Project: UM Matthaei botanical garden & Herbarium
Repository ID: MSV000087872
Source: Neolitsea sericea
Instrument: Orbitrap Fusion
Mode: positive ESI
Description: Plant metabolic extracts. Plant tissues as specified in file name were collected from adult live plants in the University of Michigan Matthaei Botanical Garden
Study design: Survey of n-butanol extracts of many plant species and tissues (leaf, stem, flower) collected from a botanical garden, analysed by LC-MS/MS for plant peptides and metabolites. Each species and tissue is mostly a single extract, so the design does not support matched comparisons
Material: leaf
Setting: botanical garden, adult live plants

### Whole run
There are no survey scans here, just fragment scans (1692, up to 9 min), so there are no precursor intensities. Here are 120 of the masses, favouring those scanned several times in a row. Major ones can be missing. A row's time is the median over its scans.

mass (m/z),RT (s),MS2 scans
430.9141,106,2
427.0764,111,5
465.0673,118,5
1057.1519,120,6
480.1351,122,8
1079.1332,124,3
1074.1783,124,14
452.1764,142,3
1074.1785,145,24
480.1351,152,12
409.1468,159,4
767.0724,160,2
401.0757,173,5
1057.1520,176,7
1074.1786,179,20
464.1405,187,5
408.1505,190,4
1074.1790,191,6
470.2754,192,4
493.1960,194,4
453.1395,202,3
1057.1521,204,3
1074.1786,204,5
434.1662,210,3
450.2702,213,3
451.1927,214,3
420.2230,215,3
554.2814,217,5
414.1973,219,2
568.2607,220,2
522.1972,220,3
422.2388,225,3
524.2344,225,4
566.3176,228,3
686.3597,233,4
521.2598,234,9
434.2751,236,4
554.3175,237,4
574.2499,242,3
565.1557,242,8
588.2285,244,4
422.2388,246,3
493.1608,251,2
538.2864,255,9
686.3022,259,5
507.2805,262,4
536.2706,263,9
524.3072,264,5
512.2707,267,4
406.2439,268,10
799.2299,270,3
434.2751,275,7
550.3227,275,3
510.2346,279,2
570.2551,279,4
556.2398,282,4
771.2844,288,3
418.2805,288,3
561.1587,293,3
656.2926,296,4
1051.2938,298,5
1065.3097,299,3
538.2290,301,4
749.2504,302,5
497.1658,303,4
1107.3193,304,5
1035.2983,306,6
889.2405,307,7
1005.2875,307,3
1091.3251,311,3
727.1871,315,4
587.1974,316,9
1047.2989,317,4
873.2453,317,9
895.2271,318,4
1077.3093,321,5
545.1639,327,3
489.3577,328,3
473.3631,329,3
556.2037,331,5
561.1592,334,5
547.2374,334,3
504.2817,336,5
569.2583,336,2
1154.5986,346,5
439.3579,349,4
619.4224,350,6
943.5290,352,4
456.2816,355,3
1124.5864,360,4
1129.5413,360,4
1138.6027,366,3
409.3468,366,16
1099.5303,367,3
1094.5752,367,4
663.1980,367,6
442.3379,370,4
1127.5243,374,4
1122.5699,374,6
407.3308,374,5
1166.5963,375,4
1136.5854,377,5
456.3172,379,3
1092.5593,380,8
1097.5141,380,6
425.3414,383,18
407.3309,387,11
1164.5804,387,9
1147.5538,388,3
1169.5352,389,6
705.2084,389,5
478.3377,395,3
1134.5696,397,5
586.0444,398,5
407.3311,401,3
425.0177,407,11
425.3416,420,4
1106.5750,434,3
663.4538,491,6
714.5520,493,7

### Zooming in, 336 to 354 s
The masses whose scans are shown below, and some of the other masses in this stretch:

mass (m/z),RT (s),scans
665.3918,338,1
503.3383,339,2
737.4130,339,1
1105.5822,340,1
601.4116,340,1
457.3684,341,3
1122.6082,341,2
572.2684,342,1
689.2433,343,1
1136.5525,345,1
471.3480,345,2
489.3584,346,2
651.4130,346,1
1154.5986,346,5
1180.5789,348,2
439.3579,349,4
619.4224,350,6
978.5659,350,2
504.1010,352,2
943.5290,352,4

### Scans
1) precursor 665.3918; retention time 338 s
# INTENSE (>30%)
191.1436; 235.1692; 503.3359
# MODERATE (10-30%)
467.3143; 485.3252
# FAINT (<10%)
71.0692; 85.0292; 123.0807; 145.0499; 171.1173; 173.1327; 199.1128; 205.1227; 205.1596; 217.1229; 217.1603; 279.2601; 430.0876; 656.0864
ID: C36H57O11+; most likely C36H56O11 as [M+H]+. No structure assigned. This scan alone may not settle the call.

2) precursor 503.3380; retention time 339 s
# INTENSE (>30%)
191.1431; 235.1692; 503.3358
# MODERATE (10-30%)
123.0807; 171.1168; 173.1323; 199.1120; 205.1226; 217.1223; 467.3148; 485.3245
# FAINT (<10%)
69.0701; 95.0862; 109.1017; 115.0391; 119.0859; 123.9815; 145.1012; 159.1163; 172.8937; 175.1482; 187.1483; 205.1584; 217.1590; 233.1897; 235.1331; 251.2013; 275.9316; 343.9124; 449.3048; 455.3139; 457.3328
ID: Ion formula probably C30H47O6+.

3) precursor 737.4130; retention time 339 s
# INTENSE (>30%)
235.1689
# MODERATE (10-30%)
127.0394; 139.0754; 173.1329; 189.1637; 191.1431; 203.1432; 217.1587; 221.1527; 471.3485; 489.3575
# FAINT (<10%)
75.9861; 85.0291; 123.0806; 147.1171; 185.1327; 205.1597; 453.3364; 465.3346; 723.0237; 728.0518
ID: Low-mass fragments fit 173.1329 C13H17+, 147.1171 C11H15+, 139.0754 C8H11O2+, 127.0394 C6H7O3+, 123.0806 C8H11O+.

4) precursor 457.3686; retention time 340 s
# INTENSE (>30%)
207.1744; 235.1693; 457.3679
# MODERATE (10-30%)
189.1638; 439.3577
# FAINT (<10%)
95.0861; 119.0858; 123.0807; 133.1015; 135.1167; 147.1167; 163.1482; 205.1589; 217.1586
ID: The ion is C30H49O3+. Class: Prenol lipids.

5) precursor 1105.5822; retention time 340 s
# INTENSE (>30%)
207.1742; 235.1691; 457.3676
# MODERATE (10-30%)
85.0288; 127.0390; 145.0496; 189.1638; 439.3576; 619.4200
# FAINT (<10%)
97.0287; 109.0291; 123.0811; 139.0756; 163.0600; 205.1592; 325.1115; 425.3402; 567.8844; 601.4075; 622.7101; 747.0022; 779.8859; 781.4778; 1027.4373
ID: C54H89O23+; most likely C54H88O23 as [M+H]+. No structure assigned. Class: Prenol lipids.
Structure candidates for C54H88O23 [M+H]+, most likely first:
- Calenduloside D, CC1(C)CCC2(C(=O)OC3OC(CO)C(O)C(O)C3O)CCC3(C)C(=CCC4C5(C)CCC(OC6OC(CO)C(O)C(OC7OC(CO)C(O)C(O)C7O)C6OC6OC(CO)C(O)C(O)C6O)C(C)(C)C5CCC43C)C2C1 0.10
- none of these 0.90

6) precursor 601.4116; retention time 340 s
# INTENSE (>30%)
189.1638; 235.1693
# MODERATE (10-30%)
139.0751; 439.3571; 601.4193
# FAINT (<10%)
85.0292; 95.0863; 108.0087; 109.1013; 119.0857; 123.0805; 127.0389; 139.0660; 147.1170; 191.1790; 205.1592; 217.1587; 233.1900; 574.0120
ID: Ion formula probably C36H57O7+. This scan alone may not settle the call.

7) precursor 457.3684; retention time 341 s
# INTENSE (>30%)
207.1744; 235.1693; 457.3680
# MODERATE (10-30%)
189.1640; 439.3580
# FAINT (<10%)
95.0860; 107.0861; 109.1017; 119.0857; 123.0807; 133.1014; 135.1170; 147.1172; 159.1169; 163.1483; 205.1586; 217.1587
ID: The ion is C30H49O3+. Class: Prenol lipids.

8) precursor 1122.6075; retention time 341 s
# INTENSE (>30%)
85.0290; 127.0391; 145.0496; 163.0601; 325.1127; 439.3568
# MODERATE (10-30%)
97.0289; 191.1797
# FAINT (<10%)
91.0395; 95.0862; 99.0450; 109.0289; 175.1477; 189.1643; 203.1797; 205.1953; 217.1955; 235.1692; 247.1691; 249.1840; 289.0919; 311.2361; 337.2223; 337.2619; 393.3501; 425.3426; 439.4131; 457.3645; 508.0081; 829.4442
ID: Comes out with scan 5, and the two masses fit one molecule, C54H88O23, as [M+H]+ there and [M+NH4]+ here. That would make the ion C54H92NO23+.
Structure candidates for C54H88O23 [M+NH4]+, most likely first:
- Calenduloside D, CC1(C)CCC2(C(=O)OC3OC(CO)C(O)C(O)C3O)CCC3(C)C(=CCC4C5(C)CCC(OC6OC(CO)C(O)C(OC7OC(CO)C(O)C(O)C7O)C6OC6OC(CO)C(O)C(O)C6O)C(C)(C)C5CCC43C)C2C1 0.18
- CC1(C)CCC2(C(=O)O)CCC3(C)C(=CCC4C5(C)CCC(OC6OC(CO)C(O)C(OC7OC(CO)C(O)C(OC8OC(CO)C(O)C(O)C8O)C7O)C6OC6OC(CO)C(O)C(O)C6O)C(C)(C)C5CCC43C)C2C1 (in silico) 0.05
- CC1(C)CCC2(C(=O)OC3OC(CO)C(O)C(O)C3OC3OC(CO)C(O)C(O)C3O)CCC3(C)C(=CCC4C5(C)CCC(OC6OC(CO)C(O)C(O)C6OC6OC(CO)C(O)C(O)C6O)C(C)(C)C5CCC43C)C2C1 0.04
- none of these 0.73

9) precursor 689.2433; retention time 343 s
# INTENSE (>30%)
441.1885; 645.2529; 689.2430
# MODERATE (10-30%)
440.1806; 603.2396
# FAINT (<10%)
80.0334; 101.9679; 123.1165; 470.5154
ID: Precursor loses CO2 to 645.2529. Ion formula probably C32H42NaO15+. This scan alone may not settle the call.

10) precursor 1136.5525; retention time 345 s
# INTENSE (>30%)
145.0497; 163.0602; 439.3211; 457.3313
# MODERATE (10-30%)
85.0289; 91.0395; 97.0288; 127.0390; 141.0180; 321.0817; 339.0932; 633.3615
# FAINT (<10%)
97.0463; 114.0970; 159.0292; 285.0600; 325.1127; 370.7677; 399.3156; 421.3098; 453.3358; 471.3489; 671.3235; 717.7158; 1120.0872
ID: Ion formula probably C53H86NO25+. Another ion of the same compound would help confirm this.

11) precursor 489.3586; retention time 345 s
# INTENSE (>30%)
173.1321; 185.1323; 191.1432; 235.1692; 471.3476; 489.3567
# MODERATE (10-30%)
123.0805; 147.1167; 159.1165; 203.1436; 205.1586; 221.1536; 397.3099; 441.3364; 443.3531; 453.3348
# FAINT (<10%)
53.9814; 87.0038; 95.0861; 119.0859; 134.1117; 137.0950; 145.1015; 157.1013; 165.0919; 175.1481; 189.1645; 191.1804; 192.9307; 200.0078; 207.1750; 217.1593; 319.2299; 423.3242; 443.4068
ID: The ion is C30H49O5+.

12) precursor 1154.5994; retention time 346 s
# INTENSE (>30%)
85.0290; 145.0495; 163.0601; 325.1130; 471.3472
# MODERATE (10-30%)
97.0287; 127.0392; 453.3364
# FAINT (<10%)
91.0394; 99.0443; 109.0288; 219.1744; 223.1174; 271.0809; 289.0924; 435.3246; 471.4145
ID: Ion formula probably C54H92NO25+. Another ion of the same compound would help confirm this.

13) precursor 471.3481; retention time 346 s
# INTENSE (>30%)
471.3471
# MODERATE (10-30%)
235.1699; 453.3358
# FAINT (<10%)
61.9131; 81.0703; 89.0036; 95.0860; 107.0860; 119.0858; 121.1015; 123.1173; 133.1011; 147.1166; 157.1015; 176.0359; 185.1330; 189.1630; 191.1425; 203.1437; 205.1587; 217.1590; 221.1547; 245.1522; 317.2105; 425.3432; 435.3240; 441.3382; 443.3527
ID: The ion is C30H47O4+. Class: Prenol lipids.

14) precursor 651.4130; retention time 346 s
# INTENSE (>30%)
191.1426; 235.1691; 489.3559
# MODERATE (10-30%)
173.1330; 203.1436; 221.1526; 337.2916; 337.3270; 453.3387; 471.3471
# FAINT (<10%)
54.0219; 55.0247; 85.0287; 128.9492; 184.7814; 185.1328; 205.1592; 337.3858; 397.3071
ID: Low-mass fragments fit 173.1330 C13H17+, 85.0287 C4H5O2+.

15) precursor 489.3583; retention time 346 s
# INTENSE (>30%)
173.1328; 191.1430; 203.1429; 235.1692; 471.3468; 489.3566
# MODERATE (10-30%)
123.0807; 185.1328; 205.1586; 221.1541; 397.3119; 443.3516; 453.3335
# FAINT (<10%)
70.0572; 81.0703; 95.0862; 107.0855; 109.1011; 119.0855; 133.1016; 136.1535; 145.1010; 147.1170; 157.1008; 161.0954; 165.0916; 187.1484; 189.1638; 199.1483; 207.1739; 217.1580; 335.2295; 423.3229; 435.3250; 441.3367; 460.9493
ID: The ion is C30H49O5+.

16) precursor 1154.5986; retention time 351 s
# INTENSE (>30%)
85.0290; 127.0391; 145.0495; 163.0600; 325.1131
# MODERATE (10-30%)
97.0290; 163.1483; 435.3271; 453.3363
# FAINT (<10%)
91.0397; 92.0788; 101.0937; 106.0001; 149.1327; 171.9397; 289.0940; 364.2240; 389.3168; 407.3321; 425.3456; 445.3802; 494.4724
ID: Ion formula probably C54H92NO25+. Another ion of the same compound would help confirm this.

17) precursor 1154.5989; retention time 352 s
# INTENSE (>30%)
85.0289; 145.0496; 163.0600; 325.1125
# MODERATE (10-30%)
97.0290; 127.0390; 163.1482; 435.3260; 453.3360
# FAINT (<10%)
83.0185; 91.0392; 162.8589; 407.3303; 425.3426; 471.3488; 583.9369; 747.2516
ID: Ion formula probably C54H92NO25+. Another ion of the same compound would help confirm this.

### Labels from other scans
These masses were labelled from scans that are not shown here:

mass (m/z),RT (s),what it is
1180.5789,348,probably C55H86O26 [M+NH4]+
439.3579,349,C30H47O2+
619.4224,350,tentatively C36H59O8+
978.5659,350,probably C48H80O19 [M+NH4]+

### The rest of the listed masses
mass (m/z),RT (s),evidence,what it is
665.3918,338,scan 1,probably C36H56O11 [M+H]+
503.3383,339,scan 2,tentatively C30H47O6+
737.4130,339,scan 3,unknown
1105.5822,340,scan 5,probably C54H88O23 [M+H]+
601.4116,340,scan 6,tentatively C36H57O7+
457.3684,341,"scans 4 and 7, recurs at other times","C30H49O3+ (perhaps background, or a peak's tail)"
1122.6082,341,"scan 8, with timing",probably [M+NH4]+ of the molecule that gives 1105.5822 (C54H88O23)
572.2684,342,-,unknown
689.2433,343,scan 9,tentatively C32H42NaO15+
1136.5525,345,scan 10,tentatively C53H86NO25+
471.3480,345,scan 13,C30H47O4+
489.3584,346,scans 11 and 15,C30H49O5+
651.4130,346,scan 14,unknown
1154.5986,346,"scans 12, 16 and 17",tentatively C54H92NO25+
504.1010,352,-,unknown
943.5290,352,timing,probably [M+H-H2O]+ of the molecule that gives 978.5659 (C48H80O19)

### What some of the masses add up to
- At 340 s, 2 masses probably come from one molecule, C54H88O23: 1105.5822 [M+H]+ and 1122.6082 [M+NH4]+.
- At 350 s, 2 masses probably come from one molecule, C48H80O19: 978.5659 [M+NH4]+ and 943.5290 [M+H-H2O]+.